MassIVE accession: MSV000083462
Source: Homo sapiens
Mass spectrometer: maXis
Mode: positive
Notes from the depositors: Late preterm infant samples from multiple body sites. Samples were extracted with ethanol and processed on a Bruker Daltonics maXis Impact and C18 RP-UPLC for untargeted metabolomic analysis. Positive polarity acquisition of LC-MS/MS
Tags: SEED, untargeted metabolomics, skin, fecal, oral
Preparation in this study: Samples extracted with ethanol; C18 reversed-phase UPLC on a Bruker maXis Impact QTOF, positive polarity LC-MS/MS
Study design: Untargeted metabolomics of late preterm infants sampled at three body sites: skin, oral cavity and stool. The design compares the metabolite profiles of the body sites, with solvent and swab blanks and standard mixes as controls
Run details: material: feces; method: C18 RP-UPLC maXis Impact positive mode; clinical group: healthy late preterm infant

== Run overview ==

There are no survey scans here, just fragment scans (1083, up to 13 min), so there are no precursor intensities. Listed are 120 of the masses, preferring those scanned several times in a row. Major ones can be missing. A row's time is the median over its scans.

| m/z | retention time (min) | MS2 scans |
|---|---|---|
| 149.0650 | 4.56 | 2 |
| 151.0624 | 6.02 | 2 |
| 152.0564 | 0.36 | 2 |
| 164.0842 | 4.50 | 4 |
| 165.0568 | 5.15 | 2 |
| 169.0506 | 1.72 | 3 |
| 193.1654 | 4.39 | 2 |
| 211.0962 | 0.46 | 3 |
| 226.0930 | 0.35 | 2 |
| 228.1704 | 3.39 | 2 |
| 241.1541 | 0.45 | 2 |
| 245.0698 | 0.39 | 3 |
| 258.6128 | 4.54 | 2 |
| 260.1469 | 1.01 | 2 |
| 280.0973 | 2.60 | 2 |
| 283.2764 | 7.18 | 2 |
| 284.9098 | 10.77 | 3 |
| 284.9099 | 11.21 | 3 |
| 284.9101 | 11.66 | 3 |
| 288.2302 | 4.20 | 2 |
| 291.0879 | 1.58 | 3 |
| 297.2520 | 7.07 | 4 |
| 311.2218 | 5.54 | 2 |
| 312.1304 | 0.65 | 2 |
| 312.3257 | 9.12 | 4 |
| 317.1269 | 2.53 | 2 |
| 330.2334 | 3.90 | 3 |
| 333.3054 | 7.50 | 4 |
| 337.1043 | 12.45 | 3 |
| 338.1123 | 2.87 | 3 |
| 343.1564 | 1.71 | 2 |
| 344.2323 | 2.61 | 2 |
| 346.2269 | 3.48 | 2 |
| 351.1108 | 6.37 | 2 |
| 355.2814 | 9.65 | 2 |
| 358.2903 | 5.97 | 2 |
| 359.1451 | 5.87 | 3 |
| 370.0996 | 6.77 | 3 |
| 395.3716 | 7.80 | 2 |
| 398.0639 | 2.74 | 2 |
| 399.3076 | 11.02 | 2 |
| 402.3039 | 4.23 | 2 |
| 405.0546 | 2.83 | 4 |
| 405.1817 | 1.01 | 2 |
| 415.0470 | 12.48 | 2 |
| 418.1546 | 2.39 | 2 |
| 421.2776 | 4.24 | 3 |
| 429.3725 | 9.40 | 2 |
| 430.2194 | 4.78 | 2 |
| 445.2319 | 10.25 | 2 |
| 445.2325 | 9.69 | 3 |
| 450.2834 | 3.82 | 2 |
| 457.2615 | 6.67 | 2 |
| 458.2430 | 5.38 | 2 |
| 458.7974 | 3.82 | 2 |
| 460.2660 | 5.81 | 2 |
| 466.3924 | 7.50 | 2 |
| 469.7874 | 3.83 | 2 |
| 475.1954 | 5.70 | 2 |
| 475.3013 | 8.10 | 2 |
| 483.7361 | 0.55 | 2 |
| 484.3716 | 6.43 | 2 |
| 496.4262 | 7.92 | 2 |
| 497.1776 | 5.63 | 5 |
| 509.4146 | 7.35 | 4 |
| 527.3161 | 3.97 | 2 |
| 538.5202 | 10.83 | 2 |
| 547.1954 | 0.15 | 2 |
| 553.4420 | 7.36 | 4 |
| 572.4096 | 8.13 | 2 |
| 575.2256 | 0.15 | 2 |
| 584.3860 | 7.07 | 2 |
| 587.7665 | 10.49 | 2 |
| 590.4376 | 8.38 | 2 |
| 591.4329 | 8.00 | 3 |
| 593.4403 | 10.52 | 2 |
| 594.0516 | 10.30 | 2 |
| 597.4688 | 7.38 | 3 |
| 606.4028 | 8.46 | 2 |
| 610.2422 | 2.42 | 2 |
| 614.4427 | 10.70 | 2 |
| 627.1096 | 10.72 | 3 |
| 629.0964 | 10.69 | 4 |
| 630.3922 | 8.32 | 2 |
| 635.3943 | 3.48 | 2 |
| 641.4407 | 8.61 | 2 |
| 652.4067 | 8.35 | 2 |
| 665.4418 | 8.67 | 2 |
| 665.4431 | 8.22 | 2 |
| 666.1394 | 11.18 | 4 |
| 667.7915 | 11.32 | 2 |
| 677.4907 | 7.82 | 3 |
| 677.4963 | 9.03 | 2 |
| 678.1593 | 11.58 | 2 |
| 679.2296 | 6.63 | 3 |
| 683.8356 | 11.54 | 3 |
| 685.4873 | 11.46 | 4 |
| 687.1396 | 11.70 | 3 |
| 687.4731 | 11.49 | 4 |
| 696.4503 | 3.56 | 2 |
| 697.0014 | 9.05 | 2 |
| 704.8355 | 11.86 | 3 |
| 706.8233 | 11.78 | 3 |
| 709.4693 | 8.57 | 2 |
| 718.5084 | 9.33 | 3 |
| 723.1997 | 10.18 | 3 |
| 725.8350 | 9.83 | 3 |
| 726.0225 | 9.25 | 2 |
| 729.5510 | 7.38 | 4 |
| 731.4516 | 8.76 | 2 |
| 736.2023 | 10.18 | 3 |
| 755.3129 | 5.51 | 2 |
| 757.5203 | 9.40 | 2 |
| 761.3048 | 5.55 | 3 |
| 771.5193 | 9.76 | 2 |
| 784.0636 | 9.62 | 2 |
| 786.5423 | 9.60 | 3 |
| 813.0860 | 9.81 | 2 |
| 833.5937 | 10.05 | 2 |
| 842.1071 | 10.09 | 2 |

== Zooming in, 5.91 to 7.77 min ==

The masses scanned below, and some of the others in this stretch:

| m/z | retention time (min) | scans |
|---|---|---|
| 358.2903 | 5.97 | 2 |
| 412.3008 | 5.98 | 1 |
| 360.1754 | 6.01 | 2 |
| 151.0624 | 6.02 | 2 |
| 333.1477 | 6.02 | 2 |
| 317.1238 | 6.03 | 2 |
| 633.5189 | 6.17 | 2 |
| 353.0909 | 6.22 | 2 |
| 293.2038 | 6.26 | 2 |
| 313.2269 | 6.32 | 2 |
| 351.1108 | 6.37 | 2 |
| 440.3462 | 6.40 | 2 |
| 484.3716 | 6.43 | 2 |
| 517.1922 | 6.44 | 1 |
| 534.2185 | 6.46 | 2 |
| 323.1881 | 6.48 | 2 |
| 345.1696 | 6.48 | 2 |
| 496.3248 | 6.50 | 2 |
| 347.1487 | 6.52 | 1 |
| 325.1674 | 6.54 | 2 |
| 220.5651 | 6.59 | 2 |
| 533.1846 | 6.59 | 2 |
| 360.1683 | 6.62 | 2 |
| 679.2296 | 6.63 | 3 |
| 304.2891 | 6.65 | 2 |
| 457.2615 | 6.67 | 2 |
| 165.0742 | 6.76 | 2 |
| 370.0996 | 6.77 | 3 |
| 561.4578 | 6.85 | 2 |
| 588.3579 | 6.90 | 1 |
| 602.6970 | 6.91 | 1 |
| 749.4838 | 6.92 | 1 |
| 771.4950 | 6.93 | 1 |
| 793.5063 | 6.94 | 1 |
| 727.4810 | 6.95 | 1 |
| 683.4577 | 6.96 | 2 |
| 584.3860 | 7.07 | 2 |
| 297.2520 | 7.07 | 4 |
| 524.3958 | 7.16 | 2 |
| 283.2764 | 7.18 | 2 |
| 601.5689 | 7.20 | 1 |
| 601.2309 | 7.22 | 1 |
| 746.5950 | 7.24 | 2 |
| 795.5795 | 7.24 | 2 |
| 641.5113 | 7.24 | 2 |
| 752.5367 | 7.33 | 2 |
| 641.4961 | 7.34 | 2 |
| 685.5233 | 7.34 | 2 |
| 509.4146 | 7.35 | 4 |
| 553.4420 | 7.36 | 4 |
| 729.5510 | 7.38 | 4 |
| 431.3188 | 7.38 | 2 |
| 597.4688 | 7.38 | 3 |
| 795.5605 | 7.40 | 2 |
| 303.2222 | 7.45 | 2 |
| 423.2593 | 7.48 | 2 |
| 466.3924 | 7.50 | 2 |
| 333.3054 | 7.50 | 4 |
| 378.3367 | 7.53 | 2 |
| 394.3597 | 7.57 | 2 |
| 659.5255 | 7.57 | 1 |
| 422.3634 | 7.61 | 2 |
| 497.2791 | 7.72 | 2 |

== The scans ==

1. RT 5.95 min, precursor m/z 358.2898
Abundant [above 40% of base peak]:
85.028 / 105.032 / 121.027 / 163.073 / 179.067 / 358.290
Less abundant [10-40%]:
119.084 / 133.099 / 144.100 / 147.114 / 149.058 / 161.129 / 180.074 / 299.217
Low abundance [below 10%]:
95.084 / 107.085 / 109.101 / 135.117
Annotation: Precursor loses C3H9N to 299.217. Small ions: 135.117 C10H15+, 109.101 C8H13+, 107.085 C8H11+, 85.028 C4H5O2+.

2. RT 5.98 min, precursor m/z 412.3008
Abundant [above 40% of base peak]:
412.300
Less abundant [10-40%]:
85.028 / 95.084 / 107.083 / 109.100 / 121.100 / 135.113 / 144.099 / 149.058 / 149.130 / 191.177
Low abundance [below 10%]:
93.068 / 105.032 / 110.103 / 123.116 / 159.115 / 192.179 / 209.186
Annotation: Not annotated.

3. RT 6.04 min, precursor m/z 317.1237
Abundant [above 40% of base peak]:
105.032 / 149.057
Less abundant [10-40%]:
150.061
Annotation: Best ion formula, uncertain: C14H21O8+. The call may need more than this one scan. Some main peaks are unassigned, so the spectrum may be mixed.

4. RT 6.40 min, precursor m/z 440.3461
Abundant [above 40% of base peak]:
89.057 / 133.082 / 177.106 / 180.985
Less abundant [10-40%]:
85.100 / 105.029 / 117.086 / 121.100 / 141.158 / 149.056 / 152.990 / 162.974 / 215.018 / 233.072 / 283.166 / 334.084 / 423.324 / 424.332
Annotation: No annotation.

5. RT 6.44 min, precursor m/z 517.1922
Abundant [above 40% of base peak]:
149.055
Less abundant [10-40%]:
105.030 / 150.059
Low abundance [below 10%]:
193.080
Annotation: Formula only (level 4): ion C23H24F3N8O3+; adduct uncertain.
Fragment ions: m/z 105.030 C2H5N2O3+

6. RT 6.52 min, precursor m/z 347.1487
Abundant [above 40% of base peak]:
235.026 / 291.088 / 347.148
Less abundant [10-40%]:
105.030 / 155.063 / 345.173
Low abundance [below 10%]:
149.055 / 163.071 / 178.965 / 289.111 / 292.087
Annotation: Best ion formula, uncertain: C19H23O6+. The call may need more than this one scan.

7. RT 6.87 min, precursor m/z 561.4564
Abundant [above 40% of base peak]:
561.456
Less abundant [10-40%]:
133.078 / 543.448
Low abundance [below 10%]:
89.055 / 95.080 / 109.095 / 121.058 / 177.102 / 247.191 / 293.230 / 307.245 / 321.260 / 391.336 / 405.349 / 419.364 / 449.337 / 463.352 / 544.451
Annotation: Precursor loses H2O to 543.448.

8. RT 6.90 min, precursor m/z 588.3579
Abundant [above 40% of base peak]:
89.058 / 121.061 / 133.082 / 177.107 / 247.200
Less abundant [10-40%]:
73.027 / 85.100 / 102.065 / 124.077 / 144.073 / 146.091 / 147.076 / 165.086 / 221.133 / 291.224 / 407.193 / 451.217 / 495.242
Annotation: Small ions: 147.076 C5H11N2O3+, 102.065 C3H8N3O+, 73.027 C3H5O2+.

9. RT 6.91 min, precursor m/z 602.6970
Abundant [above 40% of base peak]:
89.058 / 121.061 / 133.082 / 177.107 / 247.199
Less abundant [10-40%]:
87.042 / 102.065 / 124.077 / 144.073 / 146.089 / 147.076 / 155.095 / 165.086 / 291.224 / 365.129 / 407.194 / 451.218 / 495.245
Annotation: Small ions: 147.076 C5H11N2O3+, 102.065 C3H8N3O+.

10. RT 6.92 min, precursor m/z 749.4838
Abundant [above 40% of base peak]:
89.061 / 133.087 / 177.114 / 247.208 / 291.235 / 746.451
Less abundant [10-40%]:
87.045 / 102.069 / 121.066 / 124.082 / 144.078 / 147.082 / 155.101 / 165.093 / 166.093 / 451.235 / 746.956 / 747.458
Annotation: Small ions: 121.066 C8H9O+, 87.045 C4H7O2+.

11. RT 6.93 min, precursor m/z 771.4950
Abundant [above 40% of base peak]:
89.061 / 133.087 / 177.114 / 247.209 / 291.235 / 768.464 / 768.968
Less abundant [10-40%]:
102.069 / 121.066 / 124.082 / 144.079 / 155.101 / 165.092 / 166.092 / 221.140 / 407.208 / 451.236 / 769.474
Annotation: Not annotated.

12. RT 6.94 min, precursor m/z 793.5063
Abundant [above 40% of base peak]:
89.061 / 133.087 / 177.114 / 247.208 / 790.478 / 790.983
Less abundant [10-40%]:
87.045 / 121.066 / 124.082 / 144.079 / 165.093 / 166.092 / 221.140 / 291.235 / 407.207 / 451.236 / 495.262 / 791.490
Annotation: Small ions: 121.066 C8H9O+, 89.061 C4H9O2+, 87.045 C4H7O2+. Often a marker: 89.061 (polyethylene glycol unit); isomers are possible.

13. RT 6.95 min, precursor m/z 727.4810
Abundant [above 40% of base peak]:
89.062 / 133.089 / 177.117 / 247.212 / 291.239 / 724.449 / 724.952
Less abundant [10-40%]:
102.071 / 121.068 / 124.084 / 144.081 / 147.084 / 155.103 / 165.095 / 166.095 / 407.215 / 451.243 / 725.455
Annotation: Small ions: 144.081 C10H10N+.

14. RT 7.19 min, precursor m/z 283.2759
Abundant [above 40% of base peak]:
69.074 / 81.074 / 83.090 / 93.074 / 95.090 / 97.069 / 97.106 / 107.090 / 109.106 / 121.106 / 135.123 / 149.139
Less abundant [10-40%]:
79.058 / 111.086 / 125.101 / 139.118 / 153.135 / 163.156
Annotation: No annotation.

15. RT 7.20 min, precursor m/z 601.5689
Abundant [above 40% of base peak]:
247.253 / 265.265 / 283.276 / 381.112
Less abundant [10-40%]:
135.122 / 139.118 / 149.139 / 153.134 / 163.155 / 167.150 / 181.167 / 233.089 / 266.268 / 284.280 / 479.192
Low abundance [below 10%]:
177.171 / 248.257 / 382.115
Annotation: Small ions: 163.155 C6H19N4O+, 149.139 C5H17N4O+.

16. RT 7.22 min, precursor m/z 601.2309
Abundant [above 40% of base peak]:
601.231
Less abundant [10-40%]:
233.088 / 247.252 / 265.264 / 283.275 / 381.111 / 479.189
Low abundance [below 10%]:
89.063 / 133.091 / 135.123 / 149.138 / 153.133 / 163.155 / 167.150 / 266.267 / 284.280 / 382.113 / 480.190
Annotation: Small ions: 163.155 C6H19N4O+, 149.138 C5H17N4O+.

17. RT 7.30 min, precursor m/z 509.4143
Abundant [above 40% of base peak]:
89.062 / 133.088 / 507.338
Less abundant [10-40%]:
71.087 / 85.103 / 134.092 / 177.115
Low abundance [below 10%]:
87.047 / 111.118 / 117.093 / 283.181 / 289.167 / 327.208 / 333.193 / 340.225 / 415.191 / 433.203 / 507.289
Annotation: Small ions: 111.118 C8H15+, 71.087 C5H11+.

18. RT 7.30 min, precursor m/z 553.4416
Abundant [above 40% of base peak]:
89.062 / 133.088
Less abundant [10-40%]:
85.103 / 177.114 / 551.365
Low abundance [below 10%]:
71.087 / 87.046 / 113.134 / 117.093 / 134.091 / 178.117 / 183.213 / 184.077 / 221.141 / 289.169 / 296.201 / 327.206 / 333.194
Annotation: Best ion formula, uncertain: C28H61N2O8+. This ion alone may not settle the call. (p = 0.75).
Fragment ions: m/z 296.201 C20H26NO+; m/z 184.077 C12H10NO+; m/z 113.134 C8H17+

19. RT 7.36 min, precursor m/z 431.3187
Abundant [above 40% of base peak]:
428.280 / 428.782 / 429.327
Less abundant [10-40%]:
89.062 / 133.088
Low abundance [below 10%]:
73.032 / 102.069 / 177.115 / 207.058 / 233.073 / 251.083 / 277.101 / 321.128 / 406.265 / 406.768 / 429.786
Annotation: Best ion formula, uncertain: C27H43O4+. The call may need more than this one scan. Some main peaks are unassigned, so the spectrum may be mixed.

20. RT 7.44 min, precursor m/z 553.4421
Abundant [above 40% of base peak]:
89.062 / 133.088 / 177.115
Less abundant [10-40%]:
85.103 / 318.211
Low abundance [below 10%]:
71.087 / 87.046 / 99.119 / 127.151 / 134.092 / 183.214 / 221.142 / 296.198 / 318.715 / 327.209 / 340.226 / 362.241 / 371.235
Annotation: Best ion formula, uncertain: C28H61N2O8+. This ion alone may not settle the call. (p = 0.58)

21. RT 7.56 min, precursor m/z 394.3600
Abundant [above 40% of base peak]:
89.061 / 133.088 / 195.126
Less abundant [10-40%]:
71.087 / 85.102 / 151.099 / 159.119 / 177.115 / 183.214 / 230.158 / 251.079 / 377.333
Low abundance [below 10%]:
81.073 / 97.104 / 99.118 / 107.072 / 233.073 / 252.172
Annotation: Precursor loses NH3 to 377.333. Small ions: 99.118 C7H15+.

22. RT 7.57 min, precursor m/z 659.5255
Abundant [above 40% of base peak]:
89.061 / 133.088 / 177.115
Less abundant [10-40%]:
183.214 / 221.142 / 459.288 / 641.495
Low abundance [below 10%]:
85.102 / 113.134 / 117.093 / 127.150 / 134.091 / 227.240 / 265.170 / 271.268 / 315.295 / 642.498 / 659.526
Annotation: Best ion formula, uncertain: C39H72NaO6+. The call may need more than this one scan. Some main peaks are unassigned, so the spectrum may be mixed.

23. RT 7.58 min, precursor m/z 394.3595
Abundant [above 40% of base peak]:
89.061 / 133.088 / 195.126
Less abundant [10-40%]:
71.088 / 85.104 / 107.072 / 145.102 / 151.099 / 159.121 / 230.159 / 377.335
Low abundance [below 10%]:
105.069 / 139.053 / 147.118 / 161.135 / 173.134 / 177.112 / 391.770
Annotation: Precursor loses NH3 to 377.335. Small ions: 105.069 C8H9+.

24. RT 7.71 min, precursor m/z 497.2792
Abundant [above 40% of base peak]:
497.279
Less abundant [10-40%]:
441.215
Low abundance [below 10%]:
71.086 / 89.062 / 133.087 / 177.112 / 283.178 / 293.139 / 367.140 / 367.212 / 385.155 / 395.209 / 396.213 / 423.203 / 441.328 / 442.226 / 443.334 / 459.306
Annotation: Precursor loses C4H8 to 441.215. Small ions: 71.086 C5H11+.

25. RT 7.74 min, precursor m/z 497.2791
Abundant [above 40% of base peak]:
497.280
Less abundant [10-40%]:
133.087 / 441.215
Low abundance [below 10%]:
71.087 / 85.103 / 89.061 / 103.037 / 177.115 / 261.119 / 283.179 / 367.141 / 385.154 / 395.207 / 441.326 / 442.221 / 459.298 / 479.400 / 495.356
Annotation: Precursor loses C4H8 to 441.215.

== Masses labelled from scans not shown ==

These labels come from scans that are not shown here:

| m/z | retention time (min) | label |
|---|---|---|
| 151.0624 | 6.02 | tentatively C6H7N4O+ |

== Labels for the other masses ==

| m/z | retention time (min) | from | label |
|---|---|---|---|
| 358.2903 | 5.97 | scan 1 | unassigned |
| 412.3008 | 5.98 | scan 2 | unassigned |
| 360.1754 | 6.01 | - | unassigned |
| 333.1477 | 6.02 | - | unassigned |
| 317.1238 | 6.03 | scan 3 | tentatively C14H21O8+ (the spectrum may be mixed) |
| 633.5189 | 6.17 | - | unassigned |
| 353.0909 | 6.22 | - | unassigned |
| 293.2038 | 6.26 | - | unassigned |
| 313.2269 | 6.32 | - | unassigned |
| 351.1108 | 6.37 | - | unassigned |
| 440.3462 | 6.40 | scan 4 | unassigned |
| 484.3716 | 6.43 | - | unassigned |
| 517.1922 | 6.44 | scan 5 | C23H24F3N8O3+ |
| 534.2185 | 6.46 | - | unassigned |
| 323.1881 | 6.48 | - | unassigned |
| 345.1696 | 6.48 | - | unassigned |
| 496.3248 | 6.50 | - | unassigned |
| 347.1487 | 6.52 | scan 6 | tentatively C19H23O6+ |
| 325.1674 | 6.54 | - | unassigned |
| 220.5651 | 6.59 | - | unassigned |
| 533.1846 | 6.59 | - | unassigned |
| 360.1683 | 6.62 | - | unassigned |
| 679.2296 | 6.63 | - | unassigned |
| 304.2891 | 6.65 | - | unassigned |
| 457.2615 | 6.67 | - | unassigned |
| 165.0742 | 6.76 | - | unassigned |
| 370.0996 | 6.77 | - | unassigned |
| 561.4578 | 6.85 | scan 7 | unassigned |
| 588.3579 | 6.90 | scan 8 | unassigned |
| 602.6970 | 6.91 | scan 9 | unassigned |
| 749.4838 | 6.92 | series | likely an ethoxylated polymer, in a series with steps of C2H4O |
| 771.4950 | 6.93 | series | likely an ethoxylated polymer, in a series with steps of C2H4O |
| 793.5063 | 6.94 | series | likely an ethoxylated polymer, in a series with steps of C2H4O |
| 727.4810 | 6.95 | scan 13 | unassigned |
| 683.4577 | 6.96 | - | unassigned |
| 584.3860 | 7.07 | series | likely an ethoxylated polymer, in a series with steps of C2H4O |
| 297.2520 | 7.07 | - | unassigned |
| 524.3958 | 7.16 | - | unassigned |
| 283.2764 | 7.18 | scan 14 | unassigned |
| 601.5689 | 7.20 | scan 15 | unassigned |
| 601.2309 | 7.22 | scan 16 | unassigned |
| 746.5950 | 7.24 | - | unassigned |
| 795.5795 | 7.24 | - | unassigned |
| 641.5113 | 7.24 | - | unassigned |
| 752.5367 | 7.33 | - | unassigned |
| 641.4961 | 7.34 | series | likely an ethoxylated polymer, in a series with steps of C2H4O |
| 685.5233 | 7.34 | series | likely an ethoxylated polymer, in a series with steps of C2H4O |
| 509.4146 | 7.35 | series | likely an ethoxylated polymer, in a series with steps of C2H4O |
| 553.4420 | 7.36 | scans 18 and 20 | tentatively C28H61N2O8+ |
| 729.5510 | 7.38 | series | likely an ethoxylated polymer, in a series with steps of C2H4O |
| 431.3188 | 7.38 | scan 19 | tentatively C27H43O4+ (the spectrum may be mixed) |
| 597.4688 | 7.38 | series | likely an ethoxylated polymer, in a series with steps of C2H4O |
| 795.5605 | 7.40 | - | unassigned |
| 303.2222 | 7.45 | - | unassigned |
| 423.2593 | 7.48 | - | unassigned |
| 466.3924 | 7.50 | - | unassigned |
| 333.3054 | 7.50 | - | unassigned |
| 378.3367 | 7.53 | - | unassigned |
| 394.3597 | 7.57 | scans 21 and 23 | unassigned |
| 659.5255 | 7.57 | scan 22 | tentatively C39H72NaO6+ (the spectrum may be mixed) |
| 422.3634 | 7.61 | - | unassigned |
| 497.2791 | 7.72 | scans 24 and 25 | unassigned |